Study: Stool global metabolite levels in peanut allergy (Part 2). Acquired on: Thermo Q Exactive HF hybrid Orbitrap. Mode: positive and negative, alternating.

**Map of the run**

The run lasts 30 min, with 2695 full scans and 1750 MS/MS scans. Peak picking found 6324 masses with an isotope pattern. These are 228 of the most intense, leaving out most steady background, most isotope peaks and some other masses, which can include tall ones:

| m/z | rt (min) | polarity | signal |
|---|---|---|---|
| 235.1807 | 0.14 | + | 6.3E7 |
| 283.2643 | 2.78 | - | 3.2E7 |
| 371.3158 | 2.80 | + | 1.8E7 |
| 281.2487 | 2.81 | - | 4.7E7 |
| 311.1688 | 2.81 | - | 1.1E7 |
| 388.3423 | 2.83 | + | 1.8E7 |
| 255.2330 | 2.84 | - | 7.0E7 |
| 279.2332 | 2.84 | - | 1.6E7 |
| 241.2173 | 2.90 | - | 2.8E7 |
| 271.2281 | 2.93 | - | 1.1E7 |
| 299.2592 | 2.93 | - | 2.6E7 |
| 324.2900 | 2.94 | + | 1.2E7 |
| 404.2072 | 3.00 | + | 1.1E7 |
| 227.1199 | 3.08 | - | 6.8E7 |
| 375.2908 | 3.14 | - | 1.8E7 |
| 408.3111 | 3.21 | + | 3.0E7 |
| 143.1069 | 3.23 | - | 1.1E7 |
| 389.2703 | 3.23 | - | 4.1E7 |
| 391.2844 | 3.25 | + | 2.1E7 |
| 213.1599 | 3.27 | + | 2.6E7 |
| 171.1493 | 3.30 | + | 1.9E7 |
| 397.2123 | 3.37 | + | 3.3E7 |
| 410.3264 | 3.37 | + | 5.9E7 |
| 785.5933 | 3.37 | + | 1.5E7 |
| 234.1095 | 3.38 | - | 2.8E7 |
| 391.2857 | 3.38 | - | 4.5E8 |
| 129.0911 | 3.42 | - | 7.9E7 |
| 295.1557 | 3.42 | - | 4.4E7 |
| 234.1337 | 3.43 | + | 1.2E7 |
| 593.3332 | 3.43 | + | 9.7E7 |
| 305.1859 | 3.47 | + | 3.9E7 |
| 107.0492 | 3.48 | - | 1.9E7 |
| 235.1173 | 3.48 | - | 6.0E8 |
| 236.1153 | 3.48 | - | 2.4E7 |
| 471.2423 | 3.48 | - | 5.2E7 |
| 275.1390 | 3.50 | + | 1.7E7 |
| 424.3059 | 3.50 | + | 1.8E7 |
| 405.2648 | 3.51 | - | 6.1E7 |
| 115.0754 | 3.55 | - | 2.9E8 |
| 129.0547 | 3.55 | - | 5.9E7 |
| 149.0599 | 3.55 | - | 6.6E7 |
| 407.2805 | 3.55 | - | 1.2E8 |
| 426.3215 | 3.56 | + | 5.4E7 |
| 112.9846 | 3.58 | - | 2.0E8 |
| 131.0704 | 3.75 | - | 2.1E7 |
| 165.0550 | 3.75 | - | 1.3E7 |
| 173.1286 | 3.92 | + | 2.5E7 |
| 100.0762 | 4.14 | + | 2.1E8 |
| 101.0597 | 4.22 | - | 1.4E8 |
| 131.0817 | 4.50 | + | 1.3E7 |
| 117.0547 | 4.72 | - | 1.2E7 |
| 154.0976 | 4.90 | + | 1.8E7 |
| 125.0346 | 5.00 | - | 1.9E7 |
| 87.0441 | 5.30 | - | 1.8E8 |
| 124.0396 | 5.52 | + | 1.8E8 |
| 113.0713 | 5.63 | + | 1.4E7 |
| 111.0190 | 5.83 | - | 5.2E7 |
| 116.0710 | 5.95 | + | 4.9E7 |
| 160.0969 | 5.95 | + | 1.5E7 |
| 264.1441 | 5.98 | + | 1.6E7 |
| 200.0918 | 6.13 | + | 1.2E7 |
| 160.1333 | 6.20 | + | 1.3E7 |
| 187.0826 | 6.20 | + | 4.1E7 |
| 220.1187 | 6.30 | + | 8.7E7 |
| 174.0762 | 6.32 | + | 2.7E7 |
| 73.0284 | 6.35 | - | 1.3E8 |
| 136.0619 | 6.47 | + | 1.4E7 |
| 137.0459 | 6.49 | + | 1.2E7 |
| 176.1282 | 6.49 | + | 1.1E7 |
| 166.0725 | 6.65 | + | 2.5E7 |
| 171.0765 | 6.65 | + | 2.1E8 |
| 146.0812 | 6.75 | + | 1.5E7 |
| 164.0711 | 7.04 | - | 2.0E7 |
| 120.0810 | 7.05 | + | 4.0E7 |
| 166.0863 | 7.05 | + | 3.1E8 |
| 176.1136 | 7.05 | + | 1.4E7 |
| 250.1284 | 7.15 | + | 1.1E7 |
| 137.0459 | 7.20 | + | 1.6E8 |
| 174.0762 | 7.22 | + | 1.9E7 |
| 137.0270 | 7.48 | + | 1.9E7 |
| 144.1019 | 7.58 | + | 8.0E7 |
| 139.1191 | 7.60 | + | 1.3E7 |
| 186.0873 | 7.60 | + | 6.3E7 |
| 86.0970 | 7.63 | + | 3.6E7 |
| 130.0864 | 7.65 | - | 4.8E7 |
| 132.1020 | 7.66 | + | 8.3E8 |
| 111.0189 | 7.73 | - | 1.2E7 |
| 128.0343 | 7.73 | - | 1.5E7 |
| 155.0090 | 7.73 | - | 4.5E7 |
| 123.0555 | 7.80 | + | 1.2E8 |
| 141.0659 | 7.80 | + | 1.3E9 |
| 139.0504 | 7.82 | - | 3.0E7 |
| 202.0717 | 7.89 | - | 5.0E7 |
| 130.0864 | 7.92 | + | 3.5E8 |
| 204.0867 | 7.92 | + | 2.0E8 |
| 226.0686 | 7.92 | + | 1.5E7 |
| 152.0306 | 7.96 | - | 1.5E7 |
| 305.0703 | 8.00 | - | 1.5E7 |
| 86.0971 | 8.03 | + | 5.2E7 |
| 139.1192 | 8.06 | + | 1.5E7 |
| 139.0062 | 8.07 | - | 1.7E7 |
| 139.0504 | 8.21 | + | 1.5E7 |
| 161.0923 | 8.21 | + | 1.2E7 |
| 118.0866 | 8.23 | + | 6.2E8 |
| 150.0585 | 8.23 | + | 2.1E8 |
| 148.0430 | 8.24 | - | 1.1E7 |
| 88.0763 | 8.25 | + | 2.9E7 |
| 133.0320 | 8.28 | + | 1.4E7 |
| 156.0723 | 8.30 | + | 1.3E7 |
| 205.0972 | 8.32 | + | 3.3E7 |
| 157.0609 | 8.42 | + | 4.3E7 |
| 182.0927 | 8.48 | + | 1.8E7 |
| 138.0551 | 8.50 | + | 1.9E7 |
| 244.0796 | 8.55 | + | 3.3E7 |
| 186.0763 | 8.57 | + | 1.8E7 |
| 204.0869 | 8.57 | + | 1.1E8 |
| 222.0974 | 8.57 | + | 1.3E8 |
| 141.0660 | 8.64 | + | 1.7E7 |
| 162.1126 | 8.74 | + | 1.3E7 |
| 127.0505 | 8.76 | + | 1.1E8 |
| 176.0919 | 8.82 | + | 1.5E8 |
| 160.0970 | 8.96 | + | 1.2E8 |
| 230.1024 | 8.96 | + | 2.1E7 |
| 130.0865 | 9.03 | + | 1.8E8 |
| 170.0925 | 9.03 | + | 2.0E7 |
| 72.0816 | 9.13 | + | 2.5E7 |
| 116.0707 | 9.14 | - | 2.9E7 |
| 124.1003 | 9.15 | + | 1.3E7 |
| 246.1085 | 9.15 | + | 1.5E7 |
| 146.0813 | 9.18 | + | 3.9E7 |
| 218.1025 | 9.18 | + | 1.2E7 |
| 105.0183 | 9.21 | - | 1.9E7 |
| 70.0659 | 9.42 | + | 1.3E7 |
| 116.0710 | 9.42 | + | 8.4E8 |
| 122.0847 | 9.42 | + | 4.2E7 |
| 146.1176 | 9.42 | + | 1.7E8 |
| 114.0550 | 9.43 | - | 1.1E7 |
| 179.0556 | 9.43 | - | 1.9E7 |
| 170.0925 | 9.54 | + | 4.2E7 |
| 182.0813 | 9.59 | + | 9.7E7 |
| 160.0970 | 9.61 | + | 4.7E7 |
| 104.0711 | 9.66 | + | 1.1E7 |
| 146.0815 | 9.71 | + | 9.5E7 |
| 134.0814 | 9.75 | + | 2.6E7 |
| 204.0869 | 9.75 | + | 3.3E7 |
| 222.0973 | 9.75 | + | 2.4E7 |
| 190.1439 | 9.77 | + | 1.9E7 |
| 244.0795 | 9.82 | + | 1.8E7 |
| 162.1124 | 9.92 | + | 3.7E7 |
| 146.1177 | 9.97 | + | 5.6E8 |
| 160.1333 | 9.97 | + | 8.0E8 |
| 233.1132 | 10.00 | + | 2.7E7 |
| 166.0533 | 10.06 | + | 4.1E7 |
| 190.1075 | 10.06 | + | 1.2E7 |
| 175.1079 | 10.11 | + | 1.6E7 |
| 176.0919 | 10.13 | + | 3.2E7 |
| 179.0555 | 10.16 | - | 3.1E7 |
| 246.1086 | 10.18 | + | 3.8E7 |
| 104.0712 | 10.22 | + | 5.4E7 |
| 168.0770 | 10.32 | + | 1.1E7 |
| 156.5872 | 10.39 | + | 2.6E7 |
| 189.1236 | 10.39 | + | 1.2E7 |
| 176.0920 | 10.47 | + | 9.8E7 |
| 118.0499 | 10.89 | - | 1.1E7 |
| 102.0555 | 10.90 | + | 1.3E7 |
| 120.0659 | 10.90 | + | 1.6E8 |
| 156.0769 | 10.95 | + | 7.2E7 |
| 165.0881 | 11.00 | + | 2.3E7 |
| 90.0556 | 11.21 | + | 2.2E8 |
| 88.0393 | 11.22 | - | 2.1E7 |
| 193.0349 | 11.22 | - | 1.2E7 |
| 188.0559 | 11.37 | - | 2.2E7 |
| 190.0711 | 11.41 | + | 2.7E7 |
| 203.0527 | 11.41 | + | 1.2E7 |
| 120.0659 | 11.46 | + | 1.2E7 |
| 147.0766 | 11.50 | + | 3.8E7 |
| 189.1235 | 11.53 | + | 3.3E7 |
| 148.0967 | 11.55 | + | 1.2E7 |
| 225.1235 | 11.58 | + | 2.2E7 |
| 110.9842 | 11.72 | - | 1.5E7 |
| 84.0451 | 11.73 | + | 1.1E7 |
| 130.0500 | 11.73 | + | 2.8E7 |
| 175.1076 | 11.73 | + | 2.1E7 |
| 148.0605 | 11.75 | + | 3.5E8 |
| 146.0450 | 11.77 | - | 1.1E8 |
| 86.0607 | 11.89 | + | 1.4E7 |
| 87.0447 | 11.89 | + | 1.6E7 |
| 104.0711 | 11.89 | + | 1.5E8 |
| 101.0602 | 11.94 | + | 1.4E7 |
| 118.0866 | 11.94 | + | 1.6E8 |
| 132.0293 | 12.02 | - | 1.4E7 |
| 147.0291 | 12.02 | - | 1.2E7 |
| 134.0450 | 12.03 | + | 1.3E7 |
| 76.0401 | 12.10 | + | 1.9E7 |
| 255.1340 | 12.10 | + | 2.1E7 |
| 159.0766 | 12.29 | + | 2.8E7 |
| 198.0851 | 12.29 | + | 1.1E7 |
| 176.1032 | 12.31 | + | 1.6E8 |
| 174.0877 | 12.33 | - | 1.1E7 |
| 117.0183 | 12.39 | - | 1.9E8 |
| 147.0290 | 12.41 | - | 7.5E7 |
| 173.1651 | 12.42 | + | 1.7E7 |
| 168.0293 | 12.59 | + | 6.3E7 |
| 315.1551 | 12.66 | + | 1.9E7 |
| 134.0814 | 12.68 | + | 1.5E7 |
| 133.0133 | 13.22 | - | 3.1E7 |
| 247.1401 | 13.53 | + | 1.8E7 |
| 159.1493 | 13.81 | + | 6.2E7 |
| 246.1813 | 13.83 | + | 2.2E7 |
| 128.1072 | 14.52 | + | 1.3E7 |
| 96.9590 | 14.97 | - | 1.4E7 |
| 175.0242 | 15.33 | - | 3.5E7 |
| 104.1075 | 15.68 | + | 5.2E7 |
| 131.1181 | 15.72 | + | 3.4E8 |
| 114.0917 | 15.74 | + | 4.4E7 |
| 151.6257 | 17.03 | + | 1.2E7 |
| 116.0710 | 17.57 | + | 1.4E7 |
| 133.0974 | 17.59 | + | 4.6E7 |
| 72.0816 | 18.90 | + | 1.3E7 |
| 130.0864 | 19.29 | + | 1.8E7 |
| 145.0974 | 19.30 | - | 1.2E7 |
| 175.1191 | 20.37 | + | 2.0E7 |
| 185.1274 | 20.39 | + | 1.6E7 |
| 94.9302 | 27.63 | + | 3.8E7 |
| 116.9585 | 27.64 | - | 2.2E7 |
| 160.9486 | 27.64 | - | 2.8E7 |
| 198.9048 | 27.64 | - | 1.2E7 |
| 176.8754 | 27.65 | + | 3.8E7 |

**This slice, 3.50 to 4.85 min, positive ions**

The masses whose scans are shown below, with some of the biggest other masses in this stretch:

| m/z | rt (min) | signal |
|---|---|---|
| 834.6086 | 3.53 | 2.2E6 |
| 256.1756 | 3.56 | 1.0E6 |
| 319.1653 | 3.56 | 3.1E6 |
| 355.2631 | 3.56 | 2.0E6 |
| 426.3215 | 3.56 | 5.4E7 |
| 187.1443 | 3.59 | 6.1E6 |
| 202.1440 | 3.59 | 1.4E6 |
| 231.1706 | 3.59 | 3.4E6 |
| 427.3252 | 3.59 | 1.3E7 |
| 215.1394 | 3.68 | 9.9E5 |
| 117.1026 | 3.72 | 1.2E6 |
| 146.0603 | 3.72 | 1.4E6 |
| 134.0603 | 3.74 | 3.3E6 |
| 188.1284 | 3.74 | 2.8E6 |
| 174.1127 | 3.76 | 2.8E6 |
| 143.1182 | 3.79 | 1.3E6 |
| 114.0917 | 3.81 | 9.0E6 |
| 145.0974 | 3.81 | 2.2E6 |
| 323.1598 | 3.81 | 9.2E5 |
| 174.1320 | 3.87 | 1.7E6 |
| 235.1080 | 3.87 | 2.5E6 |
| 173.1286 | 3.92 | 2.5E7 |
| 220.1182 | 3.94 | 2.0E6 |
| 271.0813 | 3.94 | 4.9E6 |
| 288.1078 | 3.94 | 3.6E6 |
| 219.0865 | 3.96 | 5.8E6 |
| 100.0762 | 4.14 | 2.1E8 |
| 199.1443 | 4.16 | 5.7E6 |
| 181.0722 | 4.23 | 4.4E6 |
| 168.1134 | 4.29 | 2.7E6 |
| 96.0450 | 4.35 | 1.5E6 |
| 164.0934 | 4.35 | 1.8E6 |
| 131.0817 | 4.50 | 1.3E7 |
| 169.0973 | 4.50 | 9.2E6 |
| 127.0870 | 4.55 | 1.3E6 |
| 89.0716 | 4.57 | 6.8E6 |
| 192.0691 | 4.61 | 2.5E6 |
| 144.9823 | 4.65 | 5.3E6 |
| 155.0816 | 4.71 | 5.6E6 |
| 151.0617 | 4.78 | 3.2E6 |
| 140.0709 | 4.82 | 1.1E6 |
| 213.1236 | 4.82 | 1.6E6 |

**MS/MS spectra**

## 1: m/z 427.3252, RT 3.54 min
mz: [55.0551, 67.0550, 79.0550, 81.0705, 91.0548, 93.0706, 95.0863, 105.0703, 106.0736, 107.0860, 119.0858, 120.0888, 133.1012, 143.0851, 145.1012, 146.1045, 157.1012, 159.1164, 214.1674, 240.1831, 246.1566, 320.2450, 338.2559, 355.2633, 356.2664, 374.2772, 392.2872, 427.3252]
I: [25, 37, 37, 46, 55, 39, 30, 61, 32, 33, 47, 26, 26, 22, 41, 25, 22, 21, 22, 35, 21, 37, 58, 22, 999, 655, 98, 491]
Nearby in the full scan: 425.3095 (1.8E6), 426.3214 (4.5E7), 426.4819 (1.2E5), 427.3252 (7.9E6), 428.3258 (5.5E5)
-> Composition C24H44NO5+; not identified further. What was isolated is the M+1 isotope of that ion.

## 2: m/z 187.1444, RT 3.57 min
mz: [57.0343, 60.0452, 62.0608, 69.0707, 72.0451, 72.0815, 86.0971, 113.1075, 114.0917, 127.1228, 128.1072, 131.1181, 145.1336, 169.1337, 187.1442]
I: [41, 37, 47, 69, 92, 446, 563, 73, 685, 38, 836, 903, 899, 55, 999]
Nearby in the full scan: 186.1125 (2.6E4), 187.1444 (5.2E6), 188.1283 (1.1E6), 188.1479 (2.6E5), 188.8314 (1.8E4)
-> Likely formula C9H18N2O2 ([M+H]+, ion C9H19N2O2+). Estimated probability 0.97.
Assigned peaks: 57.0343 = C3H5O+ (loss of C6H14N2O); 60.0452 = C2H6NO+ (loss of C7H13NO); 62.0608 = C2H8NO+ (loss of C7H11NO); 69.0707 = C5H9+ (loss of C4H10N2O2); 72.0451 = C3H6NO+ (loss of C6H13NO); 72.0815 = C4H10N+ (loss of C5H9NO2); 86.0971 = C5H12N+ (loss of C4H7NO2); 113.1075 = C6H13N2+ (loss of C3H6O2); 114.0917 = C6H12NO+ (loss of C3H7NO); 127.1228 = C7H15N2+ (loss of C2H4O2); 128.1072 = C7H14NO+ (loss of C2H5NO); 131.1181 = C6H15N2O+ (loss of C3H4O); 145.1336 = C7H17N2O+ (loss of C2H2O); 169.1337 = C9H17N2O+ (loss of H2O); 187.1442 = C9H19N2O2+ (precursor)
Candidates for C9H18N2O2 [M+H]+, with the chance of each: 0.23 N-(4-acetamidobutyl)propanamide, CCC(=O)NCCCCNC(C)=O (in silico); 0.77 other

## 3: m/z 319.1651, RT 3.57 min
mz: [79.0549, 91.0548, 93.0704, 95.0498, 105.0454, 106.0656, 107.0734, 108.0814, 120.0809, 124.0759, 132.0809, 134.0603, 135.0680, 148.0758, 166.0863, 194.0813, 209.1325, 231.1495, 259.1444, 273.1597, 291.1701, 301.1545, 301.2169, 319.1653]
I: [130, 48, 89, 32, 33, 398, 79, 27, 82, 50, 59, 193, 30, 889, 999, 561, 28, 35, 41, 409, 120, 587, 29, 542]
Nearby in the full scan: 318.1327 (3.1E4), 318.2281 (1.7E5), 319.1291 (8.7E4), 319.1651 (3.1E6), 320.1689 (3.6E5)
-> Likely formula C17H22N2O4 ([M+H]+, ion C17H23N2O4+). Estimated probability 0.93.
Assigned peaks: 79.0549 = C6H7+; 91.0548 = C7H7+; 93.0704 = C7H9+; 106.0656 = C7H8N+; 120.0809 = C8H10N+ (loss of C9H13NO4); 124.0759 = C7H10NO+ (loss of C10H13NO3); 132.0809 = C9H10N+ (loss of C8H13NO4); 134.0603 = C8H8NO+ (loss of C9H15NO3); 148.0758 = C9H10NO+ (loss of C8H13NO3); 166.0863 = C9H12NO2+ (loss of C8H11NO2); 194.0813 = C10H12NO3+ (loss of C7H11NO); 259.1444 = C15H19N2O2+ (loss of C2H4O2); 273.1597 = C16H21N2O2+ (loss of CH2O2); 291.1701 = C16H23N2O3+ (loss of CO); 301.1545 = C17H21N2O3+ (loss of H2O); 319.1653 = C17H23N2O4+ (precursor)

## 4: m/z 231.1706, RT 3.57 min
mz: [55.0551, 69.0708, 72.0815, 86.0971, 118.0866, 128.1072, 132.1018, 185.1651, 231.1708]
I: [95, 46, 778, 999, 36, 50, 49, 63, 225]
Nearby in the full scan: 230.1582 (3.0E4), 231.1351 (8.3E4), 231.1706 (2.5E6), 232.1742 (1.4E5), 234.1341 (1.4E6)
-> Tentatively ValylIsoleucine, CCC(C)C(NC(=O)C(N)C(C)C)C(=O)O or a related isomer (C11H22N2O3, [M+H]+). Estimated probability 0.55.
Assigned peaks: 55.0551 = C4H7+ (loss of C7H16N2O3); 69.0708 = C5H9+ (loss of C6H14N2O3); 72.0815 = C4H10N+ (loss of C7H13NO3); 86.0971 = C5H12N+ (loss of C6H11NO3); 128.1072 = C7H14NO+ (loss of C4H9NO2); 132.1018 = C6H14NO2+ (loss of C5H9NO); 185.1651 = C10H21N2O+ (loss of CH2O2); 231.1708 = C11H23N2O3+ (precursor)

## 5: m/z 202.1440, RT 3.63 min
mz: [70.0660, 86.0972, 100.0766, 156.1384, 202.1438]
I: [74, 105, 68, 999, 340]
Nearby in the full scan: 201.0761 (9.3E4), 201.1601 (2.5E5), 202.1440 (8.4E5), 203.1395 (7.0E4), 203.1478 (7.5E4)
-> Likely formula C10H19NO3 ([M+H]+, ion C10H20NO3+). Estimated probability 0.97. Class: Carboxylic acids and derivatives.
Assigned peaks: 70.0660 = C4H8N+ (loss of C6H12O3); 86.0972 = C5H12N+ (loss of C5H8O3); 100.0766 = C5H10NO+ (loss of C5H10O2); 156.1384 = C9H18NO+ (loss of CH2O2); 202.1438 = C10H20NO3+ (precursor)
Candidates for C10H19NO3 [M+H]+, with the chance of each: 0.08 CC(=O)C(C)NC(CC(C)C)C(=O)O (in silico); 0.07 CCC(C)C(NC(C)C(C)=O)C(=O)O (in silico); 0.85 other

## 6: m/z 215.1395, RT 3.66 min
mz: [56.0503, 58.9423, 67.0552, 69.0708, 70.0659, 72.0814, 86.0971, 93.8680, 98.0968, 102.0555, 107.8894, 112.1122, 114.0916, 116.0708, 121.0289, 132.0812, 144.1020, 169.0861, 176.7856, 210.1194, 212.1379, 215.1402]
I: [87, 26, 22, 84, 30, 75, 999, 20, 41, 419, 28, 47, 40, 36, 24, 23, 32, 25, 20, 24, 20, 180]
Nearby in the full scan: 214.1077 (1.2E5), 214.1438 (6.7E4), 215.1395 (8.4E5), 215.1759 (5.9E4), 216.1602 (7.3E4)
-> Likely formula C10H18N2O3 ([M+H]+, ion C10H19N2O3+). Estimated probability 0.85. Class: Carboxylic acids and derivatives.
Assigned peaks: 56.0503 = C3H6N+ (loss of C7H13NO3); 69.0708 = C5H9+ (loss of C5H10N2O3); 72.0814 = C4H10N+ (loss of C6H9NO3); 86.0971 = C5H12N+ (loss of C5H7NO3); 98.0968 = C6H12N+ (loss of C4H7NO3); 102.0555 = C4H8NO2+ (loss of C6H11NO); 112.1122 = C7H14N+ (loss of C3H5NO3); 114.0916 = C6H12NO+ (loss of C4H7NO2); 215.1402 = C10H19N2O3+ (precursor)

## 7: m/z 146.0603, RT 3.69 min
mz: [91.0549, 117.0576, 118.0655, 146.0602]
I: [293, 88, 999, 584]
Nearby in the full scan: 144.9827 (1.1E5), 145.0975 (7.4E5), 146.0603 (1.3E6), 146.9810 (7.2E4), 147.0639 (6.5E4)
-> Composition C9H8NO+; not identified further. Estimated probability 1.00.
Assigned peaks: 91.0549 = C7H7+ (loss of C2HNO); 118.0655 = C8H8N+ (loss of CO); 146.0602 = C9H8NO+ (precursor)

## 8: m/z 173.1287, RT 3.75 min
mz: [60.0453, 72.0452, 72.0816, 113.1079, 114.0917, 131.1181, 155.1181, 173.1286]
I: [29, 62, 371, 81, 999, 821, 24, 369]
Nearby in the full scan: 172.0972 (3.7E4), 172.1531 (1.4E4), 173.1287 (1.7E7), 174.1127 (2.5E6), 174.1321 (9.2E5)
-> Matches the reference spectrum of N-(4-acetamidobutyl)acetamide. Formula C8H16N2O2, ion [M+H]+, structure CC(=O)NCCCCNC(C)=O.
Assigned peaks: 72.0452 = C3H6NO+ (loss of C5H11NO); 72.0816 = C4H10N+ (loss of C4H7NO2); 113.1079 = C6H13N2+ (loss of C2H4O2); 114.0917 = C6H12NO+ (loss of C2H5NO); 131.1181 = C6H15N2O+ (loss of C2H2O); 155.1181 = C8H15N2O+ (loss of H2O); 173.1286 = C8H17N2O2+ (precursor)

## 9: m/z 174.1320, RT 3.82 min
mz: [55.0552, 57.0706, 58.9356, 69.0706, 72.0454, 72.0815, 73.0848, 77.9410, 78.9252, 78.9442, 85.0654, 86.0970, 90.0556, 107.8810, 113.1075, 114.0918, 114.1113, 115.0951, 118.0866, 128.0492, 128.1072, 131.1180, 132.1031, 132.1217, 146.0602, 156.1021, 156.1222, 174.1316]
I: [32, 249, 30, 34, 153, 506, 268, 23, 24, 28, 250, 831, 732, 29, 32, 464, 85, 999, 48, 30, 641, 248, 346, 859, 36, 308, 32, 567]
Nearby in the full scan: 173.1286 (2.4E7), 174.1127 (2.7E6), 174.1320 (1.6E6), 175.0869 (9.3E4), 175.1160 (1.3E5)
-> Composition C8H17N2O2+; not identified further. What was isolated is the M+1 isotope of that ion. Estimated probability 0.98. The spectrum may be mixed.

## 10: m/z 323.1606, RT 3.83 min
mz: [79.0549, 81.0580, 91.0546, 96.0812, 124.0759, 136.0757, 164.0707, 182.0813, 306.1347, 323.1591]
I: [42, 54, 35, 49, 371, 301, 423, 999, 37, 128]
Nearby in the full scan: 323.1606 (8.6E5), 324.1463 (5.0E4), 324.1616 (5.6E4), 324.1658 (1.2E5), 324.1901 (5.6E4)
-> Tentative composition C16H23N2O5+. Estimated probability 0.51.
Assigned peaks: 79.0549 = C6H7+; 96.0812 = C6H10N+; 124.0759 = C7H10NO+ (loss of C9H13NO4); 136.0757 = C8H10NO+ (loss of C8H13NO4); 164.0707 = C9H10NO2+ (loss of C7H13NO3); 182.0813 = C9H12NO3+ (loss of C7H11NO2); 323.1591 = C16H23N2O5+ (precursor)

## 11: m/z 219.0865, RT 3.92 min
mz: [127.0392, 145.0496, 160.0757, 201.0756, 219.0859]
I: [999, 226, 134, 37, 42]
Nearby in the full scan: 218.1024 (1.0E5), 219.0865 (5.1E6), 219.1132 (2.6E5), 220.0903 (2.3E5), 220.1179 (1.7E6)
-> Likely formula C9H14O6 ([M+H]+, ion C9H15O6+). Estimated probability 0.75.
Assigned peaks: 127.0392 = C6H7O3+ (loss of C3H8O3); 145.0496 = C6H9O4+ (loss of C3H6O2); 219.0859 = C9H15O6+ (precursor)

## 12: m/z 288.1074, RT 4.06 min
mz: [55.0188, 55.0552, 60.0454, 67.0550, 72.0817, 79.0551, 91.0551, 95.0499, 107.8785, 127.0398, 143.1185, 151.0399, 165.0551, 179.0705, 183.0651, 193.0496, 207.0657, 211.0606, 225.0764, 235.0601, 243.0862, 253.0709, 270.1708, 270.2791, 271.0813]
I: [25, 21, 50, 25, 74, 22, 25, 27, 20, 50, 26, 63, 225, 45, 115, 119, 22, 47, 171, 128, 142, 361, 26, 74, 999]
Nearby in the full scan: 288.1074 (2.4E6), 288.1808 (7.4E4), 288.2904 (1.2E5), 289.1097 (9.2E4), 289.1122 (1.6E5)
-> Likely formula C12H14O7 ([M+NH4]+, ion C12H18NO7+). Estimated probability 0.81.
Assigned peaks: 127.0398 = C6H7O3+ (loss of C6H11NO4); 151.0399 = C8H7O3+ (loss of C4H11NO4); 165.0551 = C9H9O3+ (loss of C3H9NO4); 179.0705 = C10H11O3+ (loss of C2H7NO4); 183.0651 = C9H11O4+ (loss of C3H7NO3); 193.0496 = C10H9O4+; 211.0606 = C10H11O5+ (loss of C2H7NO2); 225.0764 = C11H13O5+ (loss of CH5NO2); 235.0601 = C12H11O5+ (loss of 2 H2O + NH3); 243.0862 = C11H15O6+ (loss of CH3NO); 253.0709 = C12H13O6+ (loss of H2O + NH3); 271.0813 = C12H15O7+ (loss of NH3)

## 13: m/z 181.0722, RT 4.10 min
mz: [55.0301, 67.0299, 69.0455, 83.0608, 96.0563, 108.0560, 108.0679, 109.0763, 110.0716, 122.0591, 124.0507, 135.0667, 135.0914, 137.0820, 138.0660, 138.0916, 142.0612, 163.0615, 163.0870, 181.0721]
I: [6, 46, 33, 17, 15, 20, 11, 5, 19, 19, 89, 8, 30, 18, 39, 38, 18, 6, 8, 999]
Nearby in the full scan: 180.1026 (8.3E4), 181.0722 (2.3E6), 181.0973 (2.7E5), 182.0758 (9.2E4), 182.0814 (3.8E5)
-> Tentatively Theobromine, Cn1cnc2c1c(=O)[nH]c(=O)n2C or a related isomer (C7H8N4O2, [M+H]+). Estimated probability 0.62. Class: Imidazopyrimidines.
Assigned peaks: 55.0301 = C2H3N2+ (loss of C5H6N2O2); 67.0299 = C3H3N2+ (loss of C4H6N2O2); 69.0455 = C3H5N2+ (loss of C4H4N2O2); 83.0608 = C4H7N2+ (loss of C3H2N2O2); 96.0563 = C4H6N3+ (loss of C3H3NO2); 108.0560 = C5H6N3+ (loss of C2H3NO2); 108.0679 = C6H8N2+•; 109.0763 = C6H9N2+ (loss of CN2O2); 110.0716 = C5H8N3+ (loss of C2HNO2); 122.0591 = C5H6N4+•; 124.0507 = C5H6N3O+ (loss of C2H3NO); 135.0667 = C6H7N4+ (loss of CH2O2); 137.0820 = C6H9N4+ (loss of CO2); 138.0660 = C6H8N3O+ (loss of HNCO); 142.0612 = C5H8N3O2+ (loss of C2HN); 163.0615 = C7H7N4O+ (loss of H2O); 181.0721 = C7H9N4O2+ (precursor)
Candidates for C7H8N4O2 [M+H]+, with the chance of each: 0.28 Theobromine, Cn1cnc2c1c(=O)[nH]c(=O)n2C; 0.13 3,7-dimethyl-9H-purine-6,8-dione, Cn1cnc(=O)c2c1[nH]c(=O)n2C; 0.09 1,6-dimethylimidazo[1,2-a][1,3,5]triazine-2,4-dione, Cc1cnc2n(C)c(=O)[nH]c(=O)n12; 0.06 1,7-dimethyl-9H-purine-6,8-dione, Cn1cnc2[nH]c(=O)n(C)c2c1=O; 0.06 Cn1c(O)nc2c1cnc(=O)n2C (in silico); 0.38 other

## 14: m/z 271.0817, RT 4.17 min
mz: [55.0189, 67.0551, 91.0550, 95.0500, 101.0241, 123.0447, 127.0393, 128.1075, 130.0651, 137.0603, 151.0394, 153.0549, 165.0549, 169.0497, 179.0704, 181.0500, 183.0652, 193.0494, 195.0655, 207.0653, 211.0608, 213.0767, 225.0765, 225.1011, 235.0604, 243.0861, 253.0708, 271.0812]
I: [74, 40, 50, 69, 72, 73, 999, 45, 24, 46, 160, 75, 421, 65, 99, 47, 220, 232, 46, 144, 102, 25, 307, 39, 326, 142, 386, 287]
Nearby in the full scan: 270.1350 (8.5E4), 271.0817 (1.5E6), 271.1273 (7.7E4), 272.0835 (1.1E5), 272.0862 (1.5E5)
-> Appears at about the same time as scan 12, and together they fit one molecule, C12H14O7, as [M+NH4]+ there and [M+H]+ here. The ion is then C12H15O7+.
Assigned peaks: 55.0189 = C3H3O+; 91.0550 = C7H7+ (loss of C5H8O7); 95.0500 = C6H7O+ (loss of C6H8O6); 101.0241 = C4H5O3+ (loss of C8H10O4); 123.0447 = C7H7O2+ (loss of C5H8O5); 127.0393 = C6H7O3+ (loss of C6H8O4); 137.0603 = C8H9O2+ (loss of C4H6O5); 151.0394 = C8H7O3+ (loss of C4H8O4); 153.0549 = C8H9O3+ (loss of C4H6O4); 165.0549 = C9H9O3+ (loss of C3H6O4); 169.0497 = C8H9O4+ (loss of C4H6O3); 179.0704 = C10H11O3+ (loss of C2H4O4); 181.0500 = C9H9O4+ (loss of C3H6O3); 183.0652 = C9H11O4+ (loss of C3H4O3); 193.0494 = C10H9O4+ (loss of C2H6O3); 195.0655 = C10H11O4+ (loss of C2H4O3); 207.0653 = C11H11O4+ (loss of CH2O2 + H2O); 211.0608 = C10H11O5+ (loss of C2H4O2); 225.0765 = C11H13O5+ (loss of CH2O2); 235.0604 = C12H11O5+ (loss of 2 H2O); 243.0861 = C11H15O6+ (loss of CO); 253.0708 = C12H13O6+ (loss of H2O); 271.0812 = C12H15O7+ (precursor)

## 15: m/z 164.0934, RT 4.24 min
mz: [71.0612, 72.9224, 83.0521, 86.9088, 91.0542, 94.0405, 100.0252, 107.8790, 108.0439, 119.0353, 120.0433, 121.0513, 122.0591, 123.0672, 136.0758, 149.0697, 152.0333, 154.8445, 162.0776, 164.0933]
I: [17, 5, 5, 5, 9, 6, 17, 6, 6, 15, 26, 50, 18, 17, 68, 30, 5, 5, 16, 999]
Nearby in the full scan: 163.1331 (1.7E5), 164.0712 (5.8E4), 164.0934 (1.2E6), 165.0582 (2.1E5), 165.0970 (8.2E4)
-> [M+H]+ of C7H9N5; best candidate, uncertain: 6-dimethylaminopurine, CN(C)c1ncnc2nc[nH]c12. Estimated probability 0.68. Class: Imidazopyrimidines.
Assigned peaks: 71.0612 = C3H7N2+ (loss of C4H3N3); 94.0405 = C4H4N3+ (loss of C3H6N2); 119.0353 = C5H3N4+ (loss of C2H7N); 120.0433 = C5H4N4+•; 121.0513 = C5H5N4+ (loss of C2H5N); 122.0591 = C5H6N4+•; 123.0672 = C5H7N4+ (loss of C2H3N); 149.0697 = C6H7N5+•; 164.0933 = C7H10N5+ (precursor)
Candidates for C7H9N5 [M+H]+, with the chance of each: 0.68 6-dimethylaminopurine, CN(C)c1ncnc2nc[nH]c12; 0.03 N,N-dimethyl-3H-imidazo[4,5-b]pyrazin-5-amine, CN(C)c1cnc2nc[nH]c2n1; 0.29 other

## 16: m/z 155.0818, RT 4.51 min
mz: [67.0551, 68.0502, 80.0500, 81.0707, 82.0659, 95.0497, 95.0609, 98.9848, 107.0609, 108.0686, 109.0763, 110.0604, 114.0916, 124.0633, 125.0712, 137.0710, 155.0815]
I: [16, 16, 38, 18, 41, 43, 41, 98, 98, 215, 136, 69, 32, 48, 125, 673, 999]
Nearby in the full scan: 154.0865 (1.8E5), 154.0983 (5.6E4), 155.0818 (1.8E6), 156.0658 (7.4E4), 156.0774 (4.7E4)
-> Composition C7H11N2O2+; not identified further. Estimated probability 1.00.
Assigned peaks: 80.0500 = C5H6N+ (loss of C2H5NO2); 82.0659 = C5H8N+ (loss of C2H3NO2); 95.0497 = C6H7O+ (loss of CH4N2O); 95.0609 = C5H7N2+ (loss of C2H4O2); 107.0609 = C6H7N2+ (loss of CH4O2); 108.0686 = C6H8N2+•; 109.0763 = C6H9N2+ (loss of CH2O2); 110.0604 = C6H8NO+ (loss of CH3NO); 125.0712 = C6H9N2O+ (loss of CH2O); 137.0710 = C7H9N2O+ (loss of H2O); 155.0815 = C7H11N2O2+ (precursor)

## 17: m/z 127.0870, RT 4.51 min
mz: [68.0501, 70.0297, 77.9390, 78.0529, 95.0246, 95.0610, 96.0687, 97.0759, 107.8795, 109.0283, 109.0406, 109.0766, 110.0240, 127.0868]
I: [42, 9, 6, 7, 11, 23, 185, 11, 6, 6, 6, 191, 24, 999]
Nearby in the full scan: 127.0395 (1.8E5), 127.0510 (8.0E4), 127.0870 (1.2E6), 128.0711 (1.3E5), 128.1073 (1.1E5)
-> Likely formula C6H10N2O ([M+H]+, ion C6H11N2O+). Estimated probability 0.96.
Assigned peaks: 68.0501 = C4H6N+ (loss of C2H5NO); 70.0297 = C3H4NO+ (loss of C3H7N); 95.0610 = C5H7N2+ (loss of CH4O); 97.0759 = C5H9N2+ (loss of CH2O); 109.0766 = C6H9N2+ (loss of H2O); 127.0868 = C6H11N2O+ (precursor)
Candidates for C6H10N2O [M+H]+, with the chance of each: 0.16 2-(1-methylimidazol-2-yl)ethanol, Cn1ccnc1CCO; 0.04 2-(1-methylimidazol-4-yl)ethanol, Cn1cnc(CCO)c1; 0.80 other

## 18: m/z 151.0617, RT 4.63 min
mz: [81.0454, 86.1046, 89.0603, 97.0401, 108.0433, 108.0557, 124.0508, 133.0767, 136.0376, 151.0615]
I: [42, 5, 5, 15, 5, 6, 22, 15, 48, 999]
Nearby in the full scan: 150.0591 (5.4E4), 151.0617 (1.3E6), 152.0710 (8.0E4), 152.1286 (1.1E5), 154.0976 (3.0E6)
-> Composition C6H7N4O+; not identified further. Estimated probability 0.90.
Assigned peaks: 81.0454 = C4H5N2+ (loss of C2H2N2O); 97.0401 = C4H5N2O+ (loss of C2H2N2); 108.0433 = C4H4N4+•; 108.0557 = C5H6N3+ (loss of HNCO); 124.0508 = C5H6N3O+ (loss of HCN); 136.0376 = C5H4N4O+•; 151.0615 = C6H7N4O+ (precursor)

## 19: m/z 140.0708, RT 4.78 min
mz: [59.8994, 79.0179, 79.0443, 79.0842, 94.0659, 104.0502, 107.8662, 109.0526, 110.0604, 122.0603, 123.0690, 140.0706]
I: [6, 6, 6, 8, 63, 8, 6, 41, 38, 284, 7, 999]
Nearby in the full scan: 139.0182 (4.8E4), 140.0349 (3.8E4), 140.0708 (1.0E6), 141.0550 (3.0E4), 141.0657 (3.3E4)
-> Likely formula C7H9NO2 ([M+H]+, ion C7H10NO2+). Estimated probability 0.88.
Assigned peaks: 94.0659 = C6H8N+ (loss of CH2O2); 109.0526 = C6H7NO+•; 110.0604 = C6H8NO+ (loss of CH2O); 122.0603 = C7H8NO+ (loss of H2O); 140.0706 = C7H10NO2+ (precursor)

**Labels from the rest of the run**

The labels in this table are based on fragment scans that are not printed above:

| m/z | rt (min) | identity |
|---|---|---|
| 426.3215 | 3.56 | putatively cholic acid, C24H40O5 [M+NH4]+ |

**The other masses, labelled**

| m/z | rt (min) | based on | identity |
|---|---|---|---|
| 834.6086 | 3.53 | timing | probably [2M+NH4]+ of the molecule that gives 426.3215 (putatively cholic acid) |
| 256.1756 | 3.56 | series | probably a PEG-type polymer or detergent, in a series with steps of C2H4O |
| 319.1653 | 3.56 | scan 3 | probably C17H22N2O4 [M+H]+ |
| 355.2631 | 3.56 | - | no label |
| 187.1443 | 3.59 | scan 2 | probably C9H18N2O2 [M+H]+ |
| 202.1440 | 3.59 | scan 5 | probably C10H19NO3 [M+H]+ |
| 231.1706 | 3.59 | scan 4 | tentatively ValylIsoleucine or an isomer, C11H22N2O3 [M+H]+ |
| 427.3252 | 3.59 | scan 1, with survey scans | probably an isotope peak of 426.3215 |
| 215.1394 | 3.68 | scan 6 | probably C10H18N2O3 [M+H]+ |
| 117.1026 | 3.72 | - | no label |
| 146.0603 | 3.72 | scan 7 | C9H8NO+ |
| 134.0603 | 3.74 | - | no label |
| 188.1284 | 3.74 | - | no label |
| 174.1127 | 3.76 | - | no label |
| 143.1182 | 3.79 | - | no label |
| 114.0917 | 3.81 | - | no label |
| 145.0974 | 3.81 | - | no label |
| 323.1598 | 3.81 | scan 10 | tentatively C16H23N2O5+ |
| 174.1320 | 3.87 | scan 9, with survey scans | probably an isotope peak of 173.1286 |
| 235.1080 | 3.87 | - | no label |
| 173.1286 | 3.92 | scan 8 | putatively N-(4-acetamidobutyl)acetamide, C8H16N2O2 [M+H]+ |
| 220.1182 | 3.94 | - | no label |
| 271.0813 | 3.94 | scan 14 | probably C12H14O7 [M+H]+ |
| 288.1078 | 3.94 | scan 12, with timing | probably [M+NH4]+ of the molecule that gives 271.0813 (C12H14O7) |
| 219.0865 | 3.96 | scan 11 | probably C9H14O6 [M+H]+ |
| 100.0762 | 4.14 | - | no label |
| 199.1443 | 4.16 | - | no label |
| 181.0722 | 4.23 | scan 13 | tentatively Theobromine or an isomer, C7H8N4O2 [M+H]+ |
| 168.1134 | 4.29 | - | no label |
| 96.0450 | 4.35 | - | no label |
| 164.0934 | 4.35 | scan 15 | tentatively 6-dimethylaminopurine, C7H9N5 [M+H]+ |
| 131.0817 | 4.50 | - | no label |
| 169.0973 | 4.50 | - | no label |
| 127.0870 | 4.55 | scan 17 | probably C6H10N2O [M+H]+ |
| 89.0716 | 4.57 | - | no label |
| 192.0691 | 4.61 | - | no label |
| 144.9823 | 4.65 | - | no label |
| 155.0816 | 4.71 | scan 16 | C7H11N2O2+ |
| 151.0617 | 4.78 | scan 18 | C6H7N4O+ |
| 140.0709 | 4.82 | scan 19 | probably C7H9NO2 [M+H]+ |
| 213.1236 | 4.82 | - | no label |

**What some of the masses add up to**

- At 3.56 min, 2 masses probably come from one molecule, putatively cholic acid (C24H40O5): 426.3215 [M+NH4]+ and 834.6086 [2M+NH4]+.
- At 3.94 min, 2 masses probably come from one molecule, C12H14O7: 271.0813 [M+H]+ and 288.1078 [M+NH4]+.